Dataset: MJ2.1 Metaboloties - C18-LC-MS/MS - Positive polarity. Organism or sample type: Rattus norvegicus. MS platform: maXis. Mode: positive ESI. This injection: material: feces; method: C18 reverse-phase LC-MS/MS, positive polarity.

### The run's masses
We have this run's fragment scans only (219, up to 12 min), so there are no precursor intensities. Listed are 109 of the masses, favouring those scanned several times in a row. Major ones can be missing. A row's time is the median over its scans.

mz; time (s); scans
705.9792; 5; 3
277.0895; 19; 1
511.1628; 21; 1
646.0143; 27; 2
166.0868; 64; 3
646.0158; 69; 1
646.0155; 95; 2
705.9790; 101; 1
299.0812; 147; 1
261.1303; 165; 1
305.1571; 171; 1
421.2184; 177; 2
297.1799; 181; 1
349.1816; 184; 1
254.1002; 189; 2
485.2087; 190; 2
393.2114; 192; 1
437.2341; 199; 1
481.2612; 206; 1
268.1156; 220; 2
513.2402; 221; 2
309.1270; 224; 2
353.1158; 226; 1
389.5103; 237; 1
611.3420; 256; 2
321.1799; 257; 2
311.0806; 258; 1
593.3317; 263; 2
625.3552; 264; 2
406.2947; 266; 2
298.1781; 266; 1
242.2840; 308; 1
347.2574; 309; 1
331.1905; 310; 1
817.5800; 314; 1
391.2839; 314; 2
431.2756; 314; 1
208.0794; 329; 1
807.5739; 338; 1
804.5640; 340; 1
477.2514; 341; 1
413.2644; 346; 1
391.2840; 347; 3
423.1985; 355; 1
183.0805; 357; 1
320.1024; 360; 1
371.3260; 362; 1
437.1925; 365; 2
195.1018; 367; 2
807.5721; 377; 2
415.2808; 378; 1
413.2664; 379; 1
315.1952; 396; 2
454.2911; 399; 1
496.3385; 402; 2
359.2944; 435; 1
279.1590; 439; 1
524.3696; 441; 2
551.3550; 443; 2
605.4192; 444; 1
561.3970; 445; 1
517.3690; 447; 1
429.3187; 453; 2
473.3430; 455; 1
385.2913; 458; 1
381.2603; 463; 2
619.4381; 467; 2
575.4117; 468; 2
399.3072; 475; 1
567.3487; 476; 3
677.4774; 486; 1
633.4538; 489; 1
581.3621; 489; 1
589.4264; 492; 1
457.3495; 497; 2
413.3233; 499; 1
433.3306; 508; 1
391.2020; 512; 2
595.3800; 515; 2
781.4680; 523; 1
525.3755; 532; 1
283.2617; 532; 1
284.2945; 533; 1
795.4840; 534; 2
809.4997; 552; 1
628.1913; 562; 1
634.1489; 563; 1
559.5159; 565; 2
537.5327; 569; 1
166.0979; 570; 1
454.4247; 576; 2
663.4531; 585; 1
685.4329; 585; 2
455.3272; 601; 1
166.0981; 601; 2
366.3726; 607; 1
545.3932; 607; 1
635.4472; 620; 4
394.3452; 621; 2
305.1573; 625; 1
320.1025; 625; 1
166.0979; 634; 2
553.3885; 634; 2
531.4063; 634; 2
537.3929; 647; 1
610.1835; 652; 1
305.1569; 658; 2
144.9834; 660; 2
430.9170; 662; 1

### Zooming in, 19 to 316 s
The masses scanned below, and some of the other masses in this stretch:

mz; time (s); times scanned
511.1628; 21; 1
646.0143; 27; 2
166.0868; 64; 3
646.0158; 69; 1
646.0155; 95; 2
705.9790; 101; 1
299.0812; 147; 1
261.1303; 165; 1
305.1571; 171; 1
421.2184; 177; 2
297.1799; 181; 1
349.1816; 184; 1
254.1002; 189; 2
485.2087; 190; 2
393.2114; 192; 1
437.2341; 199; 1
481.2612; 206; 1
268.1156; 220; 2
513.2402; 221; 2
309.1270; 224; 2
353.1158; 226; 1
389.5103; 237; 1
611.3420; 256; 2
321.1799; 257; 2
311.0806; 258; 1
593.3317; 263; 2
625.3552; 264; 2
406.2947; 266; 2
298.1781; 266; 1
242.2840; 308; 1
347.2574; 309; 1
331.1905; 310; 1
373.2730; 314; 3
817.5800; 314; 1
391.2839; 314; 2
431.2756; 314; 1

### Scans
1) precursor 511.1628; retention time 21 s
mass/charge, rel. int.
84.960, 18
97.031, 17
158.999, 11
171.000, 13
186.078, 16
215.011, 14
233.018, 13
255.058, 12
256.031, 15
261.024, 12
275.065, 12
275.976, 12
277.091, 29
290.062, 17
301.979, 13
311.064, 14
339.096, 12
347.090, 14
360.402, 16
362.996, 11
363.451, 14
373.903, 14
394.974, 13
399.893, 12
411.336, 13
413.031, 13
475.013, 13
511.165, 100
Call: Likely metal adduct ion. Estimated probability 0.55.

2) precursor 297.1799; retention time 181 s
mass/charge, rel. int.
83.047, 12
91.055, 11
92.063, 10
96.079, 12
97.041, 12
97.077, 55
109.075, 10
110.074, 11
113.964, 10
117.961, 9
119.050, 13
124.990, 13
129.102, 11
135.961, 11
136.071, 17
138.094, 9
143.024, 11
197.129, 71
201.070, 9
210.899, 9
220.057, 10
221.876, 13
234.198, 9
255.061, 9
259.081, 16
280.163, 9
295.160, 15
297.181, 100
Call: Tentative composition C15H25N2O4+. A better scan would help confirm this.

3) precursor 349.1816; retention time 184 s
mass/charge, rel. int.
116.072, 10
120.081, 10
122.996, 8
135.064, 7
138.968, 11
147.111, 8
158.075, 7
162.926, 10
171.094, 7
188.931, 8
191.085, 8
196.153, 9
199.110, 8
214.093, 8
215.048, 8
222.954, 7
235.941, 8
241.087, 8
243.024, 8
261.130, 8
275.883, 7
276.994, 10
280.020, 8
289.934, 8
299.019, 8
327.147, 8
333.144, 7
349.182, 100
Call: Reads as calcium adduct ion (CaC14H33N2O3S+). Estimated probability 0.50.

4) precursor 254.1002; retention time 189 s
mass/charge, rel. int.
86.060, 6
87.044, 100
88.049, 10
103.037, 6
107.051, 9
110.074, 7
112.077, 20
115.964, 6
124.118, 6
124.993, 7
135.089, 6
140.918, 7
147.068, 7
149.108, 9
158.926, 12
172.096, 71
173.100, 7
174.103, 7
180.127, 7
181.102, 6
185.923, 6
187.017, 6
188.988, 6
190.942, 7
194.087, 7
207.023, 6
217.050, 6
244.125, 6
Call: Tentative composition C10H17NNaO5+. This ion alone may not settle the call. Estimated probability 0.85.
Fragment ions: 86.060 C4H8NO+; 87.044 C4H7O2+; 112.077 C6H10NO+; 172.096 C8H14NO3+ loss of C2H3NaO2

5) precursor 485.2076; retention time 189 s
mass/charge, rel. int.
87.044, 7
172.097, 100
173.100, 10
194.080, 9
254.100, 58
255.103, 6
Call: Tentative composition C20H34N2NaO10+. Estimated probability 0.89. Class: Carboxylic acids and derivatives.
Fragment ions: 87.044 C4H7O2+; 172.097 C8H14NO3+; 254.100 C10H17NNaO5+

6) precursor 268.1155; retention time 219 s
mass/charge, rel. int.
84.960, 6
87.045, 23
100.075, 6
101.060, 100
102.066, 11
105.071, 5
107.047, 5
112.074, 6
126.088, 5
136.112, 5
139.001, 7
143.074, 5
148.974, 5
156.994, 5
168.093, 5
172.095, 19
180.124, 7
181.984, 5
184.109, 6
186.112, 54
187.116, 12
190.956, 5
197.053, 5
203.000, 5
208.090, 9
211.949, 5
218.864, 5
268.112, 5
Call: Tentative composition C11H19NNaO5+. Estimated probability 0.56. Class: Carboxylic acids and derivatives.
Ranked candidates for C11H19NO5 [M+Na]+: CC(=O)OCCCN(CCOC(C)=O)C(C)=O (in silico): 13%; other: 87%
Fragment ions: 87.045 C4H7O2+; 100.075 C5H10NO+; 101.060 C5H9O2+; 107.047 C5H8NaO+; 112.074 C4H11NNaO+; 126.088 C5H13NNaO+; 136.112 C9H14N+; 139.001 C4H4NaO4+; 172.095 C6H15NNaO3+ loss of C5H4O2; 186.112 C9H16NO3+ loss of C2H3NaO2

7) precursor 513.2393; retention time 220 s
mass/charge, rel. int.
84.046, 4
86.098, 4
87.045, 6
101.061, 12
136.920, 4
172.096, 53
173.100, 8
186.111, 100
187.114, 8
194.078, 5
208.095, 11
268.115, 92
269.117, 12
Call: Tentative composition C22H38N2NaO10+. Estimated probability 0.78.
Fragment ions: 87.045 C4H7O2+; 101.061 C5H9O2+; 172.096 C8H14NO3+; 194.078 C8H13NNaO3+; 208.095 C9H15NNaO3+; 268.115 C11H19NNaO5+

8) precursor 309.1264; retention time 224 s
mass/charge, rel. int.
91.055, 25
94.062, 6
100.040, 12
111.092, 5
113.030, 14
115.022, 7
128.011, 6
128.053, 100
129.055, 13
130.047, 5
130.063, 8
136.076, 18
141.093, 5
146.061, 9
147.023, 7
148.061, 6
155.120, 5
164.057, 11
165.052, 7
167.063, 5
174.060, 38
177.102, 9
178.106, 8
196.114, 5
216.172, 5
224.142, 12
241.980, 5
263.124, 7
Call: [M+H]+ of C15H20N2O3S, probably benzylpenilloic acid, CC1(C)SC(CNC(=O)Cc2ccccc2)NC1C(=O)O. Estimated probability 0.73.
Ranked candidates for C15H20N2O3S [M+H]+: benzylpenilloic acid, CC1(C)SC(CNC(=O)Cc2ccccc2)NC1C(=O)O: 73%; other: 27%
Fragment ions: 91.055 C7H7+ benzyl/tropylium; 111.092 C6H11N2+; 115.022 C5H7OS+; 128.053 C6H10NS+; 136.076 C8H10NO+ (piece *NC(=O)Cc1ccccc1); 167.063 C8H11N2S+; 177.102 C10H13N2O+

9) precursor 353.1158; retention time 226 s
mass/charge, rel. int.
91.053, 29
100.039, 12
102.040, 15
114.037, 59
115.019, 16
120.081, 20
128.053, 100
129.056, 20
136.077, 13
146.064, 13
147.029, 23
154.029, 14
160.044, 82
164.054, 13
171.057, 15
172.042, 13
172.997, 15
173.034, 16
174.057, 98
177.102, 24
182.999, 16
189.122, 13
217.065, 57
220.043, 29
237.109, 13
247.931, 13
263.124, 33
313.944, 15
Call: Tentative composition C16H21N2O5S+. Estimated probability 0.68.
Fragment ions: 100.039 C4H6NO2+; 114.037 C5H8NS+; 120.081 C8H10N+; 128.053 C6H10NS+; 146.064 C6H12NOS+; 147.029 C5H7O5+; 160.044 C6H10NO2S+; 164.054 C9H10NS+; 173.034 C9H5N2O2+; 177.102 C10H13N2O+; 182.999 C7H5NO3S+•; 217.065 C8H13N2O3S+; 220.043 C11H10NO2S+

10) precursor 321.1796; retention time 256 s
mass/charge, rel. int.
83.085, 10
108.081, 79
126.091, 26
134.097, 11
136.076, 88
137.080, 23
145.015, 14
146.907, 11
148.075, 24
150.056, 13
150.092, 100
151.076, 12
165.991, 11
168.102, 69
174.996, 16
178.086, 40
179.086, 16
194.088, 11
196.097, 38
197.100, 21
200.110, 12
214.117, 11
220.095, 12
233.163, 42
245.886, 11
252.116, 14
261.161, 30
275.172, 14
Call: Likely formula C17H24N2O4 ([M+H]+, ion C17H25N2O4+). Estimated probability 0.86.
Fragment ions: 83.085 C6H11+; 108.081 C7H10N+; 126.091 C7H12NO+; 134.097 C9H12N+; 136.076 C8H10NO+; 148.075 C9H10NO+; 150.056 C8H8NO2+; 150.092 C9H12NO+; 151.076 C9H11O2+; 168.102 C9H14NO2+; 178.086 C10H12NO2+; 196.097 C10H14NO3+; 252.116 C17H16O2+•; 261.161 C15H21N2O2+ loss of C2H4O2

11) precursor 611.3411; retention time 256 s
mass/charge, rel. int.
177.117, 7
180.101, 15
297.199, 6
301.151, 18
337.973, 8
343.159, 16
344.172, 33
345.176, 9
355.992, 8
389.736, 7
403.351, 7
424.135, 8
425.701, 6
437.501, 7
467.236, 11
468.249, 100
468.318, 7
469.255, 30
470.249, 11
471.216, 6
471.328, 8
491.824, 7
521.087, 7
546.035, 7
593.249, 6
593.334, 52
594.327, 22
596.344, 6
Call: Tentative composition C33H47N4O7+. This spectrum alone may not be enough to confirm it. Estimated probability 0.50.
Fragment ions: 180.101 C10H14NO2+; 301.151 C12H21N4O5+; 344.172 C16H26NO7+; 468.249 C26H34N3O5+; 471.216 C30H31O5+; 593.334 C33H45N4O6+ loss of H2O

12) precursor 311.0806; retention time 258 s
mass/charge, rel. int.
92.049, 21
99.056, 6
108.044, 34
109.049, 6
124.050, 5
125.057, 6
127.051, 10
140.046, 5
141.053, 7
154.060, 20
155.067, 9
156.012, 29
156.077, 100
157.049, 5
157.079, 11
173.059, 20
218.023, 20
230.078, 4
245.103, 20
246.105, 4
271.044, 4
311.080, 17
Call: [M+H]+ of C12H14N4O4S, probably Sulfadimethoxine, COc1cc(NS(=O)(=O)c2ccc(N)cc2)nc(OC)n1. Estimated probability 0.76. Class: Benzene and substituted derivatives.
Ranked candidates for C12H14N4O4S [M+H]+: Sulfadimethoxine, COc1cc(NS(=O)(=O)c2ccc(N)cc2)nc(OC)n1: 76%; sulphamoprine, COc1cc(OC)nc(NS(=O)(=O)c2ccc(N)cc2)n1: 9%; Sulfadoxine, COc1ncnc(NS(=O)(=O)c2ccc(N)cc2)c1OC: 5%; other: 10%
Fragment ions: 92.049 C6H6N+ (piece *c1ccc(N)cc1); 99.056 C4H7N2O+; 108.044 C6H6NO+; 124.050 C5H6N3O+; 140.046 C5H6N3O2+; 154.060 C6H8N3O2+ (piece *Nc1cc(OC)nc(OC)n1); 156.012 C6H6NO2S+ (piece *S(=O)(=O)c1ccc(N)cc1); 156.077 C6H10N3O2+ (piece *Nc1cc(OC)nc(OC)n1); 157.049 C7H9O4+; 218.023 C6H8N3O4S+ (piece *S(=O)(=O)Nc1cc(OC)nc(OC)n1); 245.103 C12H13N4O2+ loss of H2O2S; 311.080 C12H15N4O4S+ precursor

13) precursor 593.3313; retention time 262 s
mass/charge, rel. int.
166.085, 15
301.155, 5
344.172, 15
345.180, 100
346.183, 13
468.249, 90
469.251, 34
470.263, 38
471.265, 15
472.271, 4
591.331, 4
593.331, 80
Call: Tentatively Urobilinogen, CCC1=C(C)C(Cc2[nH]c(Cc3[nH]c(CC4NC(=O)C(C)=C4CC)c(C)c3CCC(=O)O)c(CCC(=O)O)c2C)NC1=O (C33H44N4O6, [M+H]+). Estimated probability 0.58. Class: Tetrapyrroles and derivatives.
Ranked candidates for C33H44N4O6 [M+H]+: Urobilinogen, CCC1=C(C)C(Cc2[nH]c(Cc3[nH]c(CC4NC(=O)C(C)=C4CC)c(C)c3CCC(=O)O)c(CCC(=O)O)c2C)NC1=O: 58%; CCC=C(C)C(Cc1[nH]c(C=C2N=C(CC3NC(=O)C(C)=C3CC)C(C)=C2CCC(=O)O)c(CCC(=O)O)c1C)NC=O: 4%; CCC1=C(C)C(Cc2[nH]c(Cc3[nH]c(CC4NC(=O)C(CC)=C4C)c(C)c3CCC(=O)O)c(CCC(=O)O)c2C)NC1=O: 4%; other: 34%
Fragment ions: 166.085 C7H10N4O+•; 301.155 C17H21N2O3+; 344.172 C19H24N2O4+•; 345.180 C19H25N2O4+; 468.249 C26H34N3O5+; 470.263 C26H36N3O5+; 472.271 C27H38NO6+; 593.331 C33H45N4O6+ precursor

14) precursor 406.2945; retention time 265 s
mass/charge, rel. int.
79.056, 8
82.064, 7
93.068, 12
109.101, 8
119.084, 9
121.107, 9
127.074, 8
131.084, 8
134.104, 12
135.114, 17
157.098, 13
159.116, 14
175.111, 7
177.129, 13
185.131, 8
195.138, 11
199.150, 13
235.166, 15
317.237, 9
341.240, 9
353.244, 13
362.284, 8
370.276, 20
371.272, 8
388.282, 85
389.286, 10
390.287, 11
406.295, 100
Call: Tentative composition C24H40NO4+.

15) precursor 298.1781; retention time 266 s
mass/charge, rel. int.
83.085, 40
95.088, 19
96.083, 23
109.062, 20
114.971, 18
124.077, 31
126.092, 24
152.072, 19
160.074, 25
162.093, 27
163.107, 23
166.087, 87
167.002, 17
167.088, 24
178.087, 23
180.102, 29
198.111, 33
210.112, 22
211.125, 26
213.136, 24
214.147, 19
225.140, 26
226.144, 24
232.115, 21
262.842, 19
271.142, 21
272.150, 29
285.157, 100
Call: By mass alone: 126.092 C7H12NO+, 83.085 C6H11+.

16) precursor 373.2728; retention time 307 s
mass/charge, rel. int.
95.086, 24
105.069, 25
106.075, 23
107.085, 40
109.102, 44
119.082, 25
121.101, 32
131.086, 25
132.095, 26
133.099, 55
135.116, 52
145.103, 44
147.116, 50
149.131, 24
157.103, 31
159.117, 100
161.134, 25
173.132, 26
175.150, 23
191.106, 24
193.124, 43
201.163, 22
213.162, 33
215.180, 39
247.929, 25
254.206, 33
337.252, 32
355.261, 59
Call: Ion formula C24H37O3+; adduct and structure open.

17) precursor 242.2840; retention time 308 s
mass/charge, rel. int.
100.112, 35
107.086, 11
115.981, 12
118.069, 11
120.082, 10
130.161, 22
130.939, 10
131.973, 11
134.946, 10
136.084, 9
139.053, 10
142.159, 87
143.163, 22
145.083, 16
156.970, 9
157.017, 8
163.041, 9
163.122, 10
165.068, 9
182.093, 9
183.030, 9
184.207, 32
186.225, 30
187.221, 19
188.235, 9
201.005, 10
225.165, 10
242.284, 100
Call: Tentatively Tetrabutylammonium, CCCC[N+](CCCC)(CCCC)CCCC (C16H36N, [M]+).

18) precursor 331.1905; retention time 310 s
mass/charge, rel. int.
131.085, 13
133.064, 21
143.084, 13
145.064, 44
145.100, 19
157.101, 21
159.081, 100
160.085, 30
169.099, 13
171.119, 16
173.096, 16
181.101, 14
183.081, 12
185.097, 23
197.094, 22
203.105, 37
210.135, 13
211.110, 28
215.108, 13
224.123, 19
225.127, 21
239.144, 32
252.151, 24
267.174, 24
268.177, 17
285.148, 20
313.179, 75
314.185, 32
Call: [M+H]+ of C20H26O4; probably 15-Hydroxy-7-oxodehydroabietic acid, CC(C)(O)c1ccc2c(c1)C(=O)CC1C(C)(C(=O)O)CCCC21C or a near isomer. Estimated probability 0.72. Class: Prenol lipids.
Ranked candidates for C20H26O4 [M+H]+: 15-Hydroxy-7-oxodehydroabietic acid, CC(C)(O)c1ccc2c(c1)C(=O)CC1C(C)(C(=O)O)CCCC21C: 45%; CC(CO)c1ccc2c(c1)C(=O)CC1C(C)(C(=O)O)CCCC21C (in silico): 3%; other: 52%
Fragment ions: 131.085 C10H11+; 133.064 C9H9O+; 145.064 C10H9O+; 145.100 C11H13+; 157.101 C12H13+; 159.081 C11H11O+; 173.096 C12H13O+; 181.101 C14H13+; 183.081 C13H11O+; 225.127 C16H17O+; 239.144 C17H19O+ loss of C3H8O3; 252.151 C18H20O+•; 267.174 C19H23O+ loss of CH2O2 + H2O; 285.148 C18H21O3+ loss of C2H6O; 313.179 C20H25O3+ loss of H2O

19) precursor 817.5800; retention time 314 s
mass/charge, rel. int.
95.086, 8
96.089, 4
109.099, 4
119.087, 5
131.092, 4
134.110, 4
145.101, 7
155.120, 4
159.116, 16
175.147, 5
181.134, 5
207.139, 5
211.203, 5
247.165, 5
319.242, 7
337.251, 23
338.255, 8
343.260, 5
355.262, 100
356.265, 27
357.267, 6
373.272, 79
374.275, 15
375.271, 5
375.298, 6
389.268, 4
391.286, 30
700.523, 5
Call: Tentative composition C48H81O10+. A better scan would help confirm this. Estimated probability 0.71.
Fragment ions: 95.086 C7H11+; 145.101 C11H13+; 159.116 C12H15+; 175.147 C13H19+; 207.139 C13H19O2+; 319.242 C24H31+; 355.262 C24H35O2+; 389.268 C24H37O4+; 391.286 C24H39O4+

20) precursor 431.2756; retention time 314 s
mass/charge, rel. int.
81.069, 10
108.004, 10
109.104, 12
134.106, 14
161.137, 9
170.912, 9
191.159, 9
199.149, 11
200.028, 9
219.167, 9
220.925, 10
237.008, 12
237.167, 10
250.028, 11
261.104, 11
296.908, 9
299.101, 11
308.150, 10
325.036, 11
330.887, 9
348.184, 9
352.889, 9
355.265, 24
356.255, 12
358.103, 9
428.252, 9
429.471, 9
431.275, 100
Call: Tentative composition C24H40NaO5+. A better scan would help confirm this.

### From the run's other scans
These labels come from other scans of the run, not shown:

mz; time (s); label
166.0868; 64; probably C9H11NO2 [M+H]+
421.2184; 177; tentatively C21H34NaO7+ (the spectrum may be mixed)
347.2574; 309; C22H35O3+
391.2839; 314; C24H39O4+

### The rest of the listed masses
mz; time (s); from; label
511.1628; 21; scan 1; probably a metal adduct ion
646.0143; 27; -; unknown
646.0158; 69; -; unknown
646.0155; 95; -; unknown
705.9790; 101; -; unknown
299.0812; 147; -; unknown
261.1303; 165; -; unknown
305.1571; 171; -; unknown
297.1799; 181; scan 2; tentatively C15H25N2O4+
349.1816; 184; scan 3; probably a calcium adduct ion
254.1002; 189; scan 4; tentatively C10H17NNaO5+
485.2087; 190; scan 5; tentatively C20H34N2NaO10+
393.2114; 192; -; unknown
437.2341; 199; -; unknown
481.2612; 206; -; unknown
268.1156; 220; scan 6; tentatively C11H19NNaO5+
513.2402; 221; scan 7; tentatively C22H38N2NaO10+
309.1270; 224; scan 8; likely benzylpenilloic acid, C15H20N2O3S [M+H]+
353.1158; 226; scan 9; tentatively C16H21N2O5S+
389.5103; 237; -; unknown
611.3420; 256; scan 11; tentatively C33H47N4O7+
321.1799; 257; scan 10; probably C17H24N2O4 [M+H]+
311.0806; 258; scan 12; likely Sulfadimethoxine, C12H14N4O4S [M+H]+, often an added standard
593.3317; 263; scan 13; tentatively Urobilinogen, C33H44N4O6 [M+H]+
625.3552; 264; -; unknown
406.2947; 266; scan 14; tentatively C24H40NO4+
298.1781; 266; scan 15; unknown
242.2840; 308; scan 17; tentatively Tetrabutylammonium, C16H36N [M]+, usually a lab contaminant
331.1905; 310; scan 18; likely 15-Hydroxy-7-oxodehydroabietic acid or an isomer, C20H26O4 [M+H]+
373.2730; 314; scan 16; probably C24H37O3+
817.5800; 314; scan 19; tentatively C48H81O10+
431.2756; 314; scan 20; tentatively C24H40NaO5+